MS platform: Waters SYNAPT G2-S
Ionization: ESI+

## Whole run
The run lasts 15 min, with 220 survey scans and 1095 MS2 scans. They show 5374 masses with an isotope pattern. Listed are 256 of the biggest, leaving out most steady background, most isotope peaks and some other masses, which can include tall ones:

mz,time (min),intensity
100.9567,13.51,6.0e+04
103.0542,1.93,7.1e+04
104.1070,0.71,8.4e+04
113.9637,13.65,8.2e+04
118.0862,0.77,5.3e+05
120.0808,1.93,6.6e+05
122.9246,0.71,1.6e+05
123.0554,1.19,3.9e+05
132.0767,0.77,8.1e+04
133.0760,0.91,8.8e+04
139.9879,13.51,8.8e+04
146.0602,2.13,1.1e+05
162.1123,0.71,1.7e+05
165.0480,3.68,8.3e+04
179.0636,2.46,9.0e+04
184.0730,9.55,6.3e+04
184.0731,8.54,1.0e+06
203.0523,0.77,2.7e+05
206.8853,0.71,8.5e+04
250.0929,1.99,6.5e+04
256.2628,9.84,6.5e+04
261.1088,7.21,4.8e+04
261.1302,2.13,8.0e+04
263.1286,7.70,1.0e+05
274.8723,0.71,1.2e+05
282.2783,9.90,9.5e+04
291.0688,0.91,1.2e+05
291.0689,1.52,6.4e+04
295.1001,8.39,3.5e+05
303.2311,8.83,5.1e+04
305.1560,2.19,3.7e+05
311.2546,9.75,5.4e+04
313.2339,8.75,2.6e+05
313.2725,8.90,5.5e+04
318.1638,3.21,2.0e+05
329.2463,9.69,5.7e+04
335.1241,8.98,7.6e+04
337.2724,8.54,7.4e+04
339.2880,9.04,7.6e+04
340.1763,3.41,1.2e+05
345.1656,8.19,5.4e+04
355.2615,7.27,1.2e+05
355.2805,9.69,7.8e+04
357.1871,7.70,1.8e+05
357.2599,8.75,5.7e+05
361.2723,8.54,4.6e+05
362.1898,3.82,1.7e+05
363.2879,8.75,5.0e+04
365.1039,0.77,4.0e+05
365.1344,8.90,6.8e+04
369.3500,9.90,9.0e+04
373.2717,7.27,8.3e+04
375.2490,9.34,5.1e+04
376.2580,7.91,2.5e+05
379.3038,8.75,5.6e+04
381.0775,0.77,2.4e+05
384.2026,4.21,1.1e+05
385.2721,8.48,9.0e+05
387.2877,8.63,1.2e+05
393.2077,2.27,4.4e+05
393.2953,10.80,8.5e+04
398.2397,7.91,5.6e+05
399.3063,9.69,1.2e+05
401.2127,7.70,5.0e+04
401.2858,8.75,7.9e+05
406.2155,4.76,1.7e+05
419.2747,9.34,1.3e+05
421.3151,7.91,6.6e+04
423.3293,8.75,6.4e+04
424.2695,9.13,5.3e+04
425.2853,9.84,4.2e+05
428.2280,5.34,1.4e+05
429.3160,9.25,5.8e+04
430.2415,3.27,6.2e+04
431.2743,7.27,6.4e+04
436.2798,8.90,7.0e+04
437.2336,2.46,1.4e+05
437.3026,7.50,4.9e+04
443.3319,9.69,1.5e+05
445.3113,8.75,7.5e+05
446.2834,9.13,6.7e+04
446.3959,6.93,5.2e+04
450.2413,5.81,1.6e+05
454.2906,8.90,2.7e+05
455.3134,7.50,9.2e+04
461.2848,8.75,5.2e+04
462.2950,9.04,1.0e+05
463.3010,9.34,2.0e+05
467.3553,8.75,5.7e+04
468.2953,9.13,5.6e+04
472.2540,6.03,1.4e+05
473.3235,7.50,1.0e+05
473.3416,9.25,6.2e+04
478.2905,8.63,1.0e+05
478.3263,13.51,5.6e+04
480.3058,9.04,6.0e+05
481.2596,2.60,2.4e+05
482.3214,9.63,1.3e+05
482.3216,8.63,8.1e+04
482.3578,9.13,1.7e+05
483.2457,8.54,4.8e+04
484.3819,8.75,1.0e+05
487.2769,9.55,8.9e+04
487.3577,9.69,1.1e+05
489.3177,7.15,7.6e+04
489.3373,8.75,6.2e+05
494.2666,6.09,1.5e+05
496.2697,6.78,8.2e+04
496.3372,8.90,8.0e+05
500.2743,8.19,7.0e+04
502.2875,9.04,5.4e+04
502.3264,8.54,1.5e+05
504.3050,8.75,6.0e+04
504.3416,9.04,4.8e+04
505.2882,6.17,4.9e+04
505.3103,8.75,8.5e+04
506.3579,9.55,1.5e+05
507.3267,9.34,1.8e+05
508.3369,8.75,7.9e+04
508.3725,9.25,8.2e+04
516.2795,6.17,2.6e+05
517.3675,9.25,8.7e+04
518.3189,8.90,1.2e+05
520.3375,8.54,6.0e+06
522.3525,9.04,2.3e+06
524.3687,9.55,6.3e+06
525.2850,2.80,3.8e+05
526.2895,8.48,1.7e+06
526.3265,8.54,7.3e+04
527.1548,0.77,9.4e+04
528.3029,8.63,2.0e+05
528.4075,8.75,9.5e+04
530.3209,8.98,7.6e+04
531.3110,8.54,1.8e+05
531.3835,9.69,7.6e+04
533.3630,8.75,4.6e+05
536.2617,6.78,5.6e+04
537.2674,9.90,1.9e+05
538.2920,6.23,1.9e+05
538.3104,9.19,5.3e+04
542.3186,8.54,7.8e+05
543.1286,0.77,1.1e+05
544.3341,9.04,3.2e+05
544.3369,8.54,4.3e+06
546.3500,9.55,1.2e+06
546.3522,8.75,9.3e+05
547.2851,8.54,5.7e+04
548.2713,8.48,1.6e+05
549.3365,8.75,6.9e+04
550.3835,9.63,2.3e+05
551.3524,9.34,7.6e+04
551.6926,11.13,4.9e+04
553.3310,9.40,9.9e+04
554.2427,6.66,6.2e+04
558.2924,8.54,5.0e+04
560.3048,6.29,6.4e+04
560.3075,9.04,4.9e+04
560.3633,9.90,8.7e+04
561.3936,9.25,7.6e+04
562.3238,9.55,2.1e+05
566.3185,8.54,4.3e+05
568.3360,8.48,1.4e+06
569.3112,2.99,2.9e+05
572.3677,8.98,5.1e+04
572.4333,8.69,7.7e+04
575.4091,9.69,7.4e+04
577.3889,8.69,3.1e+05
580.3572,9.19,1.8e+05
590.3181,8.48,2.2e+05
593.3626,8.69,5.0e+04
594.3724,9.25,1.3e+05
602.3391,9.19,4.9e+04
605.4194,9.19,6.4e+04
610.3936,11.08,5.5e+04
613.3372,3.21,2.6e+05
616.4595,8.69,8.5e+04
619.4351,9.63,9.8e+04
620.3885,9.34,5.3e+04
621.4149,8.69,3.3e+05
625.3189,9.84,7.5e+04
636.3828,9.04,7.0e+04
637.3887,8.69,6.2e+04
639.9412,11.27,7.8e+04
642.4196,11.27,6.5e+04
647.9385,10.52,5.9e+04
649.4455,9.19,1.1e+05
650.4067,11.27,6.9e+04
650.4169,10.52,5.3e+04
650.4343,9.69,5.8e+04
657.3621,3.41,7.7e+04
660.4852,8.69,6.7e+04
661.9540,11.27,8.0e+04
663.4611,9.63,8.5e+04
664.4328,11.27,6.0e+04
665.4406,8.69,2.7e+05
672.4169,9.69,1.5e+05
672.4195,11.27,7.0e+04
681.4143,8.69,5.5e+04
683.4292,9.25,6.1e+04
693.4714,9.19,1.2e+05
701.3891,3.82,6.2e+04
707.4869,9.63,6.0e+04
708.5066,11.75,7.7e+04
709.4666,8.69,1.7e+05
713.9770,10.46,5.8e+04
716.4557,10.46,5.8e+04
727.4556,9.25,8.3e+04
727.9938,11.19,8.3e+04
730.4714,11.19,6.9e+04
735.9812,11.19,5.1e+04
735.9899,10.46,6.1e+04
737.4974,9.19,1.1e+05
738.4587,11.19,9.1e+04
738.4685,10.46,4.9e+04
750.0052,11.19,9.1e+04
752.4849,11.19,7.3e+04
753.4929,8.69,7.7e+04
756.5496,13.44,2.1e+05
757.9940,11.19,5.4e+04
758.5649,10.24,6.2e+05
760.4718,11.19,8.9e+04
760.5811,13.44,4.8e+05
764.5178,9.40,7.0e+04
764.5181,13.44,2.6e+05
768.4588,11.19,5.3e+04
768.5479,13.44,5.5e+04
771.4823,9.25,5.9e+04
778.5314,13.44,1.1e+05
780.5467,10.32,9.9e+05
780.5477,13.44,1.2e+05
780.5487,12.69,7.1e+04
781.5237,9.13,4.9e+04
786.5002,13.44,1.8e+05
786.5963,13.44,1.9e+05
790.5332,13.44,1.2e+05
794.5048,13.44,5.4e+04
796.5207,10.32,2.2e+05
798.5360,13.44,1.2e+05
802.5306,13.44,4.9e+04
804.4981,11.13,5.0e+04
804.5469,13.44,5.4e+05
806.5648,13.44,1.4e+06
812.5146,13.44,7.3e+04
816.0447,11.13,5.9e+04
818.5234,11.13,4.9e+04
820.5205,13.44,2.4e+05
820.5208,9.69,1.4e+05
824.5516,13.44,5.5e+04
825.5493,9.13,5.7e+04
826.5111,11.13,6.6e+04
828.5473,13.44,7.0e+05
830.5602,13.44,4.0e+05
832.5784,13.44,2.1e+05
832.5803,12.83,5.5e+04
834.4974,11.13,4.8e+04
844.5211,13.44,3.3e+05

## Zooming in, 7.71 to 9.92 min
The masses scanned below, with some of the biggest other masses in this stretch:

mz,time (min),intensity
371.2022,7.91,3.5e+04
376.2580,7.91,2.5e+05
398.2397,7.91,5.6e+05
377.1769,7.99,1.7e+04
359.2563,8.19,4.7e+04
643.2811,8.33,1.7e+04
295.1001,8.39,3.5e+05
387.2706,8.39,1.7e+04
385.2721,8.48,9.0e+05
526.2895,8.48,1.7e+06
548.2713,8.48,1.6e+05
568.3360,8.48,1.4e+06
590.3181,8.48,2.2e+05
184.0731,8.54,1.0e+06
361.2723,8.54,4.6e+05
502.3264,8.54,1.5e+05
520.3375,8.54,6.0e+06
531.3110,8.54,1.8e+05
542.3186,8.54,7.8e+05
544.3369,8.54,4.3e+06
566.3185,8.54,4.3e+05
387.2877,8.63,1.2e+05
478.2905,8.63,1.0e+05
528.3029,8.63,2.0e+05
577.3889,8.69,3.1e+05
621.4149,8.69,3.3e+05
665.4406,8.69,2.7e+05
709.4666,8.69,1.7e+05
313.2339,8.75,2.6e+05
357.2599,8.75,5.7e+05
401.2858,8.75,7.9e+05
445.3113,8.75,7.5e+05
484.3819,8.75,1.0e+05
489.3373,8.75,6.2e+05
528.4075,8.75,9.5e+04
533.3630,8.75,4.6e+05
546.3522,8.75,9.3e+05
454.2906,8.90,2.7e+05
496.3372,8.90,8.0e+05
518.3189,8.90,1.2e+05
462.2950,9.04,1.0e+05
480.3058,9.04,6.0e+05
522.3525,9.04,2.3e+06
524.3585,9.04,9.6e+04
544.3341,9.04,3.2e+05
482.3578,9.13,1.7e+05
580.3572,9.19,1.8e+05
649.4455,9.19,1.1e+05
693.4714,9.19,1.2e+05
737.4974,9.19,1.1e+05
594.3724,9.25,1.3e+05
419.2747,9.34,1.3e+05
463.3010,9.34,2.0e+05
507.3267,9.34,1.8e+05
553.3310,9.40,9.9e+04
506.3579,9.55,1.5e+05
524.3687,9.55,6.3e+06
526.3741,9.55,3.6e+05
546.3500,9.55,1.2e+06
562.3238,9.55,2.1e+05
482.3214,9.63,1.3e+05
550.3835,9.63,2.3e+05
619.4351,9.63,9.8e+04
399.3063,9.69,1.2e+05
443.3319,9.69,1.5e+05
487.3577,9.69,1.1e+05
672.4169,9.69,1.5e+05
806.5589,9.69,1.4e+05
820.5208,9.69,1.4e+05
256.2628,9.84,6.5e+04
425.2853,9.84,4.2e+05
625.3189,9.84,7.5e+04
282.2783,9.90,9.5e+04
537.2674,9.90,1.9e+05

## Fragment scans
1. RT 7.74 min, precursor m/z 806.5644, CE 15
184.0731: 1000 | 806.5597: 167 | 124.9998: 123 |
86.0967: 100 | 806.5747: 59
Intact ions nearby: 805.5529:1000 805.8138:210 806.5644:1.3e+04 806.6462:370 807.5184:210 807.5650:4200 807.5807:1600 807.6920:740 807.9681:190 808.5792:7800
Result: Fragments are those of a phosphatidylcholine. Mass fits PC 38:6, C46H80NO8P, as [M+H]+.

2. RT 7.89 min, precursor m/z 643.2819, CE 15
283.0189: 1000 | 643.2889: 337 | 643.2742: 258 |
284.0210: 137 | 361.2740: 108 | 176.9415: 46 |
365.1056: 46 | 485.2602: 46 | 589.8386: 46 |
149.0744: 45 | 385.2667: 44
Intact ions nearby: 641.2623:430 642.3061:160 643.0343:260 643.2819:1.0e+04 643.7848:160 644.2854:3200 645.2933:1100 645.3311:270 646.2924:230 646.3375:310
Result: Likely the lipid LPI 20:4 (C29H49O12P, [M+Na]+).

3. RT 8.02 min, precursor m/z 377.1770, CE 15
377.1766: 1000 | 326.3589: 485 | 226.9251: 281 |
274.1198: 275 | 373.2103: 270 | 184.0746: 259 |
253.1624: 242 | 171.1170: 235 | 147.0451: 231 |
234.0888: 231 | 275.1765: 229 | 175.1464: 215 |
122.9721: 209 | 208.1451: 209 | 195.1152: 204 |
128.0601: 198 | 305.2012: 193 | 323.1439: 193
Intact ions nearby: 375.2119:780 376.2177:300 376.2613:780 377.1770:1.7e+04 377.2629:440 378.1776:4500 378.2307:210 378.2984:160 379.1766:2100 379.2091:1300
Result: No annotation.

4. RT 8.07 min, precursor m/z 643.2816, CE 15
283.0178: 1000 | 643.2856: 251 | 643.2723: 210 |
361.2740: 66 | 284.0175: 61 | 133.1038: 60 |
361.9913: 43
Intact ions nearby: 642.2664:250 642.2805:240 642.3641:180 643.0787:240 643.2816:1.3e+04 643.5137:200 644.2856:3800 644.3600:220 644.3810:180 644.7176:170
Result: A weak lead: LPI 20:4, C29H49O12P, [M+Na]+. A better scan would help confirm this.

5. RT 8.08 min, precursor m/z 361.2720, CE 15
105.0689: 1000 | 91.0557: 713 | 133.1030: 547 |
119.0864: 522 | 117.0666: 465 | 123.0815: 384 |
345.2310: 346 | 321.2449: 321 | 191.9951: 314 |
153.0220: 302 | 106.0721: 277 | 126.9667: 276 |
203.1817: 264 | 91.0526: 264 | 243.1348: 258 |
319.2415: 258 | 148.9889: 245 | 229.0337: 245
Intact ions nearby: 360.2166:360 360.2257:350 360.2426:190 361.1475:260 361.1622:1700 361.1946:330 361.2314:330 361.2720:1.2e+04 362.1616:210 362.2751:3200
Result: Tentative composition C23H37O3+. A better scan would help confirm this. Much of the strong signal is not assigned to this ion.

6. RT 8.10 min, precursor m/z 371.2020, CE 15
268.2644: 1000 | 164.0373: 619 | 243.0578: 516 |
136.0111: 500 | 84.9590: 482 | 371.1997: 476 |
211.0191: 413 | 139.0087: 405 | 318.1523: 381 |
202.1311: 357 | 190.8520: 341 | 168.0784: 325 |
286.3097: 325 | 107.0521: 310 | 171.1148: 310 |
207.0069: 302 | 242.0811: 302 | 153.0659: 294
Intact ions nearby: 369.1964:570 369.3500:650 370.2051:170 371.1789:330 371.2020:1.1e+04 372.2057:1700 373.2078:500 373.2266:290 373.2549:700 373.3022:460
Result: Unassigned.

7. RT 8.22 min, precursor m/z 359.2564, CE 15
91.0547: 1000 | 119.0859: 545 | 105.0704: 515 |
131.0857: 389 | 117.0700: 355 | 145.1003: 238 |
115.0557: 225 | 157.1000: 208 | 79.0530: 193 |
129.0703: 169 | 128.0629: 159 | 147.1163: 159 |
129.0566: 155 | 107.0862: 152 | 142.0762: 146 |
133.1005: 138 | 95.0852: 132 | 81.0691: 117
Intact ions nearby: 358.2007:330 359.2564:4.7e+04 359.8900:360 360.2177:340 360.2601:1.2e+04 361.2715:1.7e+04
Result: The ion is C23H35O3+.

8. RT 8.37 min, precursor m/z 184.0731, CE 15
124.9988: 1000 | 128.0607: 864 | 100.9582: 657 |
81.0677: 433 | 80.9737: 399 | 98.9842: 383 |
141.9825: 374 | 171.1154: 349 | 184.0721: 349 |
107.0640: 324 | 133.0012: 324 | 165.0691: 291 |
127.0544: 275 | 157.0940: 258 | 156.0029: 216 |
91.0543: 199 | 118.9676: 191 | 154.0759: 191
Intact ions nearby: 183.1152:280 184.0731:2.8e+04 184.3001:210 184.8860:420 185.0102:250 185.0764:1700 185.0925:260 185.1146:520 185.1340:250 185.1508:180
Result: Tentative composition C5H15NO4P+. A better scan would help confirm this. Much of the strong signal is not assigned to this ion.

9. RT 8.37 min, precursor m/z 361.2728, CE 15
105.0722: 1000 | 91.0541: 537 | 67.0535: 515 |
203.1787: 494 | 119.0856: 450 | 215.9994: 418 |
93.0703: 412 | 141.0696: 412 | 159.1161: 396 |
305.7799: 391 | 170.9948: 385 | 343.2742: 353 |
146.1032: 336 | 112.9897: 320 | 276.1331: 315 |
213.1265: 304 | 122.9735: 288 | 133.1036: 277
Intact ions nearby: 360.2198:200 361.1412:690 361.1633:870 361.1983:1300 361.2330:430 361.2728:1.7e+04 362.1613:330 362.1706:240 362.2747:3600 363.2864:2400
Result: The ion is C23H37O3+. A better scan would help confirm this. Much of the strong signal is not assigned to this ion.

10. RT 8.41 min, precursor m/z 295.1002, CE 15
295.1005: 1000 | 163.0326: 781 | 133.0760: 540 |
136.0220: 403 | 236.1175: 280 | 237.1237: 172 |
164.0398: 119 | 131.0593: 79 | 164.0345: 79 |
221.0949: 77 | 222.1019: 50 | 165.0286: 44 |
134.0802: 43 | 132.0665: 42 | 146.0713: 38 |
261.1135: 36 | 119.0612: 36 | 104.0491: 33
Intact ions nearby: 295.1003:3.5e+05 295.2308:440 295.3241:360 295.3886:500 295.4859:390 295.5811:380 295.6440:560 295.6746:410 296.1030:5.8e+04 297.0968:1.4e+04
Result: Tentative composition C16H15N4S+.

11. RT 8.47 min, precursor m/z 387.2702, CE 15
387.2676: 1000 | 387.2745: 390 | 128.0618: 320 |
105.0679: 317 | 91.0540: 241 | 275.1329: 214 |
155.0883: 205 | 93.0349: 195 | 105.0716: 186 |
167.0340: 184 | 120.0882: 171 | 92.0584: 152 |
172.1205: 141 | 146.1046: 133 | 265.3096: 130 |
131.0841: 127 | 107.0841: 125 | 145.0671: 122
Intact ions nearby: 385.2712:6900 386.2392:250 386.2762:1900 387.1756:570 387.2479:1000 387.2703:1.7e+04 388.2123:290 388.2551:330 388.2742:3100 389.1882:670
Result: Unknown.

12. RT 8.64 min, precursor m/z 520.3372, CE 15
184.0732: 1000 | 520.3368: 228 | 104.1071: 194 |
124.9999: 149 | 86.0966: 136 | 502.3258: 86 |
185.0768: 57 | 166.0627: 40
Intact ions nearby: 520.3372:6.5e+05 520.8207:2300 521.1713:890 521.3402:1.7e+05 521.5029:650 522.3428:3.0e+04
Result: LPC 18:2, C26H50NO7P, [M+H]+; lysophosphatidylcholine by its class-specific fragments.

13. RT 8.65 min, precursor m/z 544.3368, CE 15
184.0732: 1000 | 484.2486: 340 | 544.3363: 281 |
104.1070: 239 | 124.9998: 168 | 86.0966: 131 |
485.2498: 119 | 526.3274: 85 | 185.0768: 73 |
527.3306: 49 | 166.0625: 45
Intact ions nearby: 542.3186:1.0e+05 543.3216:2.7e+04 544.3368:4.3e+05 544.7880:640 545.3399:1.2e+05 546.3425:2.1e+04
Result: [M+H]+ of LPC 20:4, C28H50NO7P (rule-based lipid annotation).

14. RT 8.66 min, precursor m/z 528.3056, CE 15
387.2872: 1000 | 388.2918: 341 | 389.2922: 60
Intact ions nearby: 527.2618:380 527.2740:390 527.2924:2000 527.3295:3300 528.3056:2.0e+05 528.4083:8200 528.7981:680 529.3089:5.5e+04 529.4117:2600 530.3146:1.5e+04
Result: LPE 22:5, C27H46NO7P, [M+H]+; lysophosphatidylethanolamine by its class-specific fragments.

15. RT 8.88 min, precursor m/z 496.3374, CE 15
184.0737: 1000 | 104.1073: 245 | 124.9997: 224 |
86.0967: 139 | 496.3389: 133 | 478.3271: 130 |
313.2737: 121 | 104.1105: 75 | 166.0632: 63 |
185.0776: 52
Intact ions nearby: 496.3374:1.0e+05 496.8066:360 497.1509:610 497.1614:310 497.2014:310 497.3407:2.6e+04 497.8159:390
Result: Lipid: LPC 16:0 (C24H50NO7P, [M+H]+).

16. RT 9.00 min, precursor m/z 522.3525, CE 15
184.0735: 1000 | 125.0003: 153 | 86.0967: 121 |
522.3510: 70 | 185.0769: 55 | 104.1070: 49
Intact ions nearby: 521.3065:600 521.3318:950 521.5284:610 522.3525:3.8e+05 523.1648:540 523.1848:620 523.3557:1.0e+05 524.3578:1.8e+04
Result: Lipid: LPC 18:1 (C26H52NO7P, [M+H]+).

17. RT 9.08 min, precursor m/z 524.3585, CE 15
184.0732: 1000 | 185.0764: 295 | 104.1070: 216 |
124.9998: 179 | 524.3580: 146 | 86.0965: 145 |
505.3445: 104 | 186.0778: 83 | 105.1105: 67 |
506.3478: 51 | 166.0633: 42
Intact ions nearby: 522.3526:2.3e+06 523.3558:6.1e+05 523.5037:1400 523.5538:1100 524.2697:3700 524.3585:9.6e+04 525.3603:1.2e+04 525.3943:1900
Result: Tentative composition C26H53NO7P+. What was isolated is the M+2 isotope of that ion.

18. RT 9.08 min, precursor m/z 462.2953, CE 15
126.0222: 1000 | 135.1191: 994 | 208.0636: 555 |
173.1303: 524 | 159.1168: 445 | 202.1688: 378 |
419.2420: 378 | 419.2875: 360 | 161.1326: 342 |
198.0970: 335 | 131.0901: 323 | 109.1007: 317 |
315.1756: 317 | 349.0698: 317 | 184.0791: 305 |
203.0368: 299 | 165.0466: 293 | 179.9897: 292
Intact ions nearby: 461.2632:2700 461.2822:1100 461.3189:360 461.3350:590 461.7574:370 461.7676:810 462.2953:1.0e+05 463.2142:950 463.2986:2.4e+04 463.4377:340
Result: Tentative composition C23H45NO6P+. Another ion of the same compound would help confirm this.

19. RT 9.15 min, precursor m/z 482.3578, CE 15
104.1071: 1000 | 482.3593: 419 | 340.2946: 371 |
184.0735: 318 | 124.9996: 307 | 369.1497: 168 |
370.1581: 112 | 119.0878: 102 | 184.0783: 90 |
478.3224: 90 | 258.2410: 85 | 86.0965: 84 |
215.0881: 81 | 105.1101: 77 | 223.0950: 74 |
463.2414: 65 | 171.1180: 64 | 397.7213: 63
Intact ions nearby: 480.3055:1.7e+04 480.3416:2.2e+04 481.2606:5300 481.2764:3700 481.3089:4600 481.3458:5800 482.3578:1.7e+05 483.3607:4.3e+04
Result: Likely the lipid LPC O-16:0 (C24H52NO6P, [M+H]+). A better scan would help confirm this.

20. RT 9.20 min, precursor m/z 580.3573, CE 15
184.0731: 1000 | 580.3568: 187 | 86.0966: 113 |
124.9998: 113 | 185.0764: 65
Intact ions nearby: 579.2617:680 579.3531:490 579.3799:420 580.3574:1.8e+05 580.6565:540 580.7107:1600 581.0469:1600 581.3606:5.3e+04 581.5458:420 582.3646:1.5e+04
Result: C28H55NO9P+; most likely C28H54NO9P as [M+H]+. No structure assigned.

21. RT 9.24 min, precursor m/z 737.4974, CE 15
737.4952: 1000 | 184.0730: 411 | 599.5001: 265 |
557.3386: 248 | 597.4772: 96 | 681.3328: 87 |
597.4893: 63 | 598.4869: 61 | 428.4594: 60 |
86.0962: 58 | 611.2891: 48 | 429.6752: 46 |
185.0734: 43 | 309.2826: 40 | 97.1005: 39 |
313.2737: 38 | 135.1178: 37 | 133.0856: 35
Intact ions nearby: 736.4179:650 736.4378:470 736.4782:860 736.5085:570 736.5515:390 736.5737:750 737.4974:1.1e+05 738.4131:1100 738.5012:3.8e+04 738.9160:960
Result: No confident match or formula.

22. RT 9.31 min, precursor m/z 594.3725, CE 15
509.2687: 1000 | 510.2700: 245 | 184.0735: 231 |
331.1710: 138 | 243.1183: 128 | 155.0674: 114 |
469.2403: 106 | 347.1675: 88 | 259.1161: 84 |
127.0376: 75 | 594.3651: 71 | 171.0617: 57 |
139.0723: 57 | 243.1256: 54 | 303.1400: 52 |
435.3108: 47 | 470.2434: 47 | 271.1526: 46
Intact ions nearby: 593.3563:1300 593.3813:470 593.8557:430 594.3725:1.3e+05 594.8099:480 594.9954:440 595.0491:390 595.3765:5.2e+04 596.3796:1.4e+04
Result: The ion is C29H57NO9P+. A better scan would help confirm this. Much of the strong signal is not assigned to this ion.

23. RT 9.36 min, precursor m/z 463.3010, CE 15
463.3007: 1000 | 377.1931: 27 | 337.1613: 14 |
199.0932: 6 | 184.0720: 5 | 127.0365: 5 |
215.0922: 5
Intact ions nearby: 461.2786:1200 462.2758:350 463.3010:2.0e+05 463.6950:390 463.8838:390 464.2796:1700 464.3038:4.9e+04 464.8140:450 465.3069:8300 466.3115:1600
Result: [M+Na]+ of C25H44O6; a weak lead is CCCCCCC(C)(C)c1ccc(OCCOCCOCCOCCOCCO)cc1 or something close to it.
Chance of each structure for C25H44O6 [M+Na]+: CCCCCCC(C)(C)c1ccc(OCCOCCOCCOCCOCCO)cc1: 0.28 | CCC(C)(CC(C)(C)C)c1ccc(OCCOCCOCCOCCOCCO)cc1 (in silico): 0.04 | none of these: 0.68

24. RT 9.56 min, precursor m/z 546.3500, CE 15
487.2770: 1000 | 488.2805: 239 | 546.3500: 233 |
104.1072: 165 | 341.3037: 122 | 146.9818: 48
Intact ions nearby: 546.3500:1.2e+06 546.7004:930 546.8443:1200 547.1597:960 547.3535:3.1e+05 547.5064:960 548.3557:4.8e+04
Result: A weak lead: LPC 18:0, C26H54NO7P, [M+Na]+.

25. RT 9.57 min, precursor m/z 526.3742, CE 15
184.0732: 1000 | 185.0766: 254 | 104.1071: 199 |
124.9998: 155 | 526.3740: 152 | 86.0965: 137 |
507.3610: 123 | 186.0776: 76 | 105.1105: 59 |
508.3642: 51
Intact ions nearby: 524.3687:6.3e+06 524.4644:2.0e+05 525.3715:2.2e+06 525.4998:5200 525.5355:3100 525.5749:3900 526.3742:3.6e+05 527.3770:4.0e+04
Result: Tentative composition C26H55NO7P+. What was isolated is the M+2 isotope of that ion.

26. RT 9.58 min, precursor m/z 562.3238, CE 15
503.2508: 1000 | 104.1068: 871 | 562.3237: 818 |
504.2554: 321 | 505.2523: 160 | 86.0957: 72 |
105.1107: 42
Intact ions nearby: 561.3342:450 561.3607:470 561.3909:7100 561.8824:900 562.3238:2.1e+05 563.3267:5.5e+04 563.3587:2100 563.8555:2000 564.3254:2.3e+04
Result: Comes out with scan 24, and together they fit one molecule, C26H54NO7P, as [M+Na]+ there and [M+K]+ here. So this ion is probably C26H54KNO7P+.

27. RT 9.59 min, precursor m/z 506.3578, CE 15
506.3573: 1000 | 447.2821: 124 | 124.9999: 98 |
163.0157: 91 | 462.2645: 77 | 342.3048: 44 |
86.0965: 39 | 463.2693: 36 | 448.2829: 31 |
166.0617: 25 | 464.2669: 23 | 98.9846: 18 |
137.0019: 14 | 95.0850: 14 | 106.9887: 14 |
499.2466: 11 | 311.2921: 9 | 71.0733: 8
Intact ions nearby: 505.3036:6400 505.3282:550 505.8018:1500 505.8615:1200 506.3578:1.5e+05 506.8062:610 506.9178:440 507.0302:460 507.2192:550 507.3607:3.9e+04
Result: Unassigned.

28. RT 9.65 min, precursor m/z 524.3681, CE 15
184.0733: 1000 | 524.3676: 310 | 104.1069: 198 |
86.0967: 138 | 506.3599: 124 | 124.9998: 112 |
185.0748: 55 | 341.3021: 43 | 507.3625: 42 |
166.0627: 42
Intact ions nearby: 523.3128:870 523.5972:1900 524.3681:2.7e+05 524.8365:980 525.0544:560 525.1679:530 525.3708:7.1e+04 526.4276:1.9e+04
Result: Appears at about the same time as scan 24, and together they fit one molecule, C26H54NO7P, as [M+Na]+ there and [M+H]+ here. LPC 18:0, C26H54NO7P, [M+H]+; lysophosphatidylcholine by its class-specific fragments.

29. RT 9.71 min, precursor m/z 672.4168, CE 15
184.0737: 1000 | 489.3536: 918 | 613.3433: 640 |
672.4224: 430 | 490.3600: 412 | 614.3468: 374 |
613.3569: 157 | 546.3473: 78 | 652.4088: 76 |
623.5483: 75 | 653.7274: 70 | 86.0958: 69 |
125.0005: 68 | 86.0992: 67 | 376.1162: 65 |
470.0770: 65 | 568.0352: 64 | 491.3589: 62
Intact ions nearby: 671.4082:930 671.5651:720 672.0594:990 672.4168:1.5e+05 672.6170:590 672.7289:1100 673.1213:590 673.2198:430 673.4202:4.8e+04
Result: The ion is C33H64NNaO9P+. Another ion of the same compound would help confirm this.

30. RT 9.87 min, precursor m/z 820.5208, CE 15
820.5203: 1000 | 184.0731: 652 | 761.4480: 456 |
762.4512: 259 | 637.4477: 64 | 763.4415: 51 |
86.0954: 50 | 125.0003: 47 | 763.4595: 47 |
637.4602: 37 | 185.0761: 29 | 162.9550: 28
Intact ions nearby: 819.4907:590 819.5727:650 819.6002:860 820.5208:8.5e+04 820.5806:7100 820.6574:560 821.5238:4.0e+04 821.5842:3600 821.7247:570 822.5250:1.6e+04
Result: Tentative composition C42H81KNNaO8P+. Another ion of the same compound would help confirm this.

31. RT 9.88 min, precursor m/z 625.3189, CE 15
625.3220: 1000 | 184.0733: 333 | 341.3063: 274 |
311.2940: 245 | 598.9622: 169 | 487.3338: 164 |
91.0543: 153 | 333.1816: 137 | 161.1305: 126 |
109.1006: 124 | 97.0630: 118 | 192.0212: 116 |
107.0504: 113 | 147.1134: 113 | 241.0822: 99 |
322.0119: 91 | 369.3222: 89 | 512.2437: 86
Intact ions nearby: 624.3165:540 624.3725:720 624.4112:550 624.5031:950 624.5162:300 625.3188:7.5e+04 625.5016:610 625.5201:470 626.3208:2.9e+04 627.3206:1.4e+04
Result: Unassigned.

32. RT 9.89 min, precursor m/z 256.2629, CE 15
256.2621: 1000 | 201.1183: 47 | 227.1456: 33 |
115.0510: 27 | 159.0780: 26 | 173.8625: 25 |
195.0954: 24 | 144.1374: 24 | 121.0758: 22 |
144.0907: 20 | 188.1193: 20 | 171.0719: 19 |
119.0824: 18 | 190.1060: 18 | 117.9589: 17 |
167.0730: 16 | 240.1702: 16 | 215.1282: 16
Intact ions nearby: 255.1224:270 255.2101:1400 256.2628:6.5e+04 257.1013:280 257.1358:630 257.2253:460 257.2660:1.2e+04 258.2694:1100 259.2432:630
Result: The ion is C16H34NO+. A better scan would help confirm this.

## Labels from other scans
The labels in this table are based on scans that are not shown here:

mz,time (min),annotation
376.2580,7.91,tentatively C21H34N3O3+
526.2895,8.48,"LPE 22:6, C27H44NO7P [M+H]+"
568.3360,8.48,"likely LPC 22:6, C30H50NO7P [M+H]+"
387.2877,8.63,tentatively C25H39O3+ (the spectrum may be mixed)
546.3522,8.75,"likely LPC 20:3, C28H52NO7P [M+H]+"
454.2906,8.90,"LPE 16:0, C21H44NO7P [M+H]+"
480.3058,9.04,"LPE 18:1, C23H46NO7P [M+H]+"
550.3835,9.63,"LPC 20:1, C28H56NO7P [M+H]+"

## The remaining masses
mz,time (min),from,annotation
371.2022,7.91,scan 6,unknown
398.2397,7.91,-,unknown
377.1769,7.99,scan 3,unknown
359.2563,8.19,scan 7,C23H35O3+
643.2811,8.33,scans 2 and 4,"likely LPI 20:4, C29H49O12P [M+Na]+"
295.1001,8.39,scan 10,tentatively C16H15N4S+
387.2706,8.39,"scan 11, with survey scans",probably an isotope peak of 385.2721
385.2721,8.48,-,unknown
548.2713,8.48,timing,probably [M+Na]+ of the molecule that gives 526.2895 (LPE 22:6)
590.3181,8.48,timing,probably [M+Na]+ of the molecule that gives 568.3360 (likely LPC 22:6)
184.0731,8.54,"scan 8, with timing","C5H15NO4P+, probably an in-source fragment of the molecule that gives 520.3375 (LPC 18:2)"
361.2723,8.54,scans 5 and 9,tentatively C23H37O3+ (the spectrum may be mixed)
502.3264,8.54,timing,probably [M+H-H2O]+ of the molecule that gives 520.3375 (LPC 18:2)
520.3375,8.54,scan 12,"LPC 18:2, C26H50NO7P [M+H]+"
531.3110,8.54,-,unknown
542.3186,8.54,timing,probably [M+Na]+ of the molecule that gives 520.3375 (LPC 18:2)
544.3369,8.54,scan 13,"LPC 20:4, C28H50NO7P [M+H]+"
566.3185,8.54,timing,probably [M+Na]+ of the molecule that gives 544.3369 (LPC 20:4)
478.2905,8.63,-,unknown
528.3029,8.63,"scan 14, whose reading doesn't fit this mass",unknown
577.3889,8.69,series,"likely an ethoxylated polymer, one of a series with steps of C2H4O"
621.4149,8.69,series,"likely an ethoxylated polymer, one of a series with steps of C2H4O"
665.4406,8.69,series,"likely an ethoxylated polymer, one of a series with steps of C2H4O"
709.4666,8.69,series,"likely an ethoxylated polymer, one of a series with steps of C2H4O"
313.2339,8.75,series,"likely an ethoxylated polymer, one of a series with steps of C2H4O"
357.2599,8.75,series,"likely an ethoxylated polymer, one of a series with steps of C2H4O"
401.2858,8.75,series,"likely an ethoxylated polymer, one of a series with steps of C2H4O"
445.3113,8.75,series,"likely an ethoxylated polymer, one of a series with steps of C2H4O"
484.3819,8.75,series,"likely an ethoxylated polymer, one of a series with steps of C2H4O"
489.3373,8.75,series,"likely an ethoxylated polymer, one of a series with steps of C2H4O"
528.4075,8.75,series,"likely an ethoxylated polymer, one of a series with steps of C2H4O"
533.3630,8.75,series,"likely an ethoxylated polymer, one of a series with steps of C2H4O"
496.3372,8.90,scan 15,"LPC 16:0, C24H50NO7P [M+H]+"
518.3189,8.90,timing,probably [M+Na]+ of the molecule that gives 496.3372 (LPC 16:0)
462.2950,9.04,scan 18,tentatively C23H45NO6P+
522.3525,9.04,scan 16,"LPC 18:1, C26H52NO7P [M+H]+"
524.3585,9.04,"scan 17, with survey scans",probably an isotope peak of 522.3525
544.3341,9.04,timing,probably [M+Na]+ of the molecule that gives 522.3525 (LPC 18:1)
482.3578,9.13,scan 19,"likely LPC O-16:0, C24H52NO6P [M+H]+"
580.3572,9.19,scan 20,probably C28H54NO9P [M+H]+
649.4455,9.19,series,"likely an ethoxylated polymer, one of a series with steps of C2H4O"
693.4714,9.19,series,"likely an ethoxylated polymer, one of a series with steps of C2H4O"
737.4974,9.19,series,"likely an ethoxylated polymer, one of a series with steps of C2H4O"
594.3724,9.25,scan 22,probably C29H57NO9P+ (the spectrum may be mixed)
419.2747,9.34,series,"likely an ethoxylated polymer, one of a series with steps of C2H4O"
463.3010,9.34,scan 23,"tentatively CCCCCCC(C)(C)c1ccc(OCCOCCOCCOCCOCCO)cc1 or an isomer, C25H44O6 [M+Na]+, usually a lab contaminant"
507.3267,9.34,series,"likely an ethoxylated polymer, one of a series with steps of C2H4O"
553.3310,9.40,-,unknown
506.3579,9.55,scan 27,unknown
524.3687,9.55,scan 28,"LPC 18:0, C26H54NO7P [M+H]+"
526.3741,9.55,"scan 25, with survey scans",probably an isotope peak of 524.3687
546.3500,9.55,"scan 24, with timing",probably [M+Na]+ of the molecule that gives 524.3687 (LPC 18:0)
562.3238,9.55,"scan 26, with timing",probably [M+K]+ of the molecule that gives 524.3687 (LPC 18:0)
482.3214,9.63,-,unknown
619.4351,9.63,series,"likely an ethoxylated polymer, one of a series with steps of C2H4O"
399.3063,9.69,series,"likely an ethoxylated polymer, one of a series with steps of C2H4O"
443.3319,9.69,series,"likely an ethoxylated polymer, one of a series with steps of C2H4O"
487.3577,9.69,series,"likely an ethoxylated polymer, one of a series with steps of C2H4O"
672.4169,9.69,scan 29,probably C33H64NNaO9P+
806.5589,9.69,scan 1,"PC 38:6, C46H80NO8P [M+H]+"
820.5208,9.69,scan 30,tentatively C42H81KNNaO8P+
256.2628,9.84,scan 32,probably C16H34NO+
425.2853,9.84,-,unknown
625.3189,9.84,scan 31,unknown
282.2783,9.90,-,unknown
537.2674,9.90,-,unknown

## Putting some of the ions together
- At 8.48 min, 2 masses probably come from one molecule, LPE 22:6 (C27H44NO7P): 526.2895 [M+H]+ and 548.2713 [M+Na]+.
- At 8.48 min, 2 masses probably come from one molecule, likely LPC 22:6 (C30H50NO7P): 568.3360 [M+H]+ and 590.3181 [M+Na]+.
- At 8.54 min, 4 masses probably come from one molecule, LPC 18:2 (C26H50NO7P): 520.3375 [M+H]+, 542.3186 [M+Na]+, 502.3264 [M+H-H2O]+ and 184.0731 fragment.
- At 8.54 min, 2 masses probably come from one molecule, LPC 20:4 (C28H50NO7P): 544.3369 [M+H]+ and 566.3185 [M+Na]+.
- At 8.90 min, 2 masses probably come from one molecule, LPC 16:0 (C24H50NO7P): 496.3372 [M+H]+ and 518.3189 [M+Na]+.
- At 9.04 min, 2 masses probably come from one molecule, LPC 18:1 (C26H52NO7P): 522.3525 [M+H]+ and 544.3341 [M+Na]+.
- At 9.55 min, 3 masses probably come from one molecule, LPC 18:0 (C26H54NO7P): 524.3687 [M+H]+, 546.3500 [M+Na]+ and 562.3238 [M+K]+.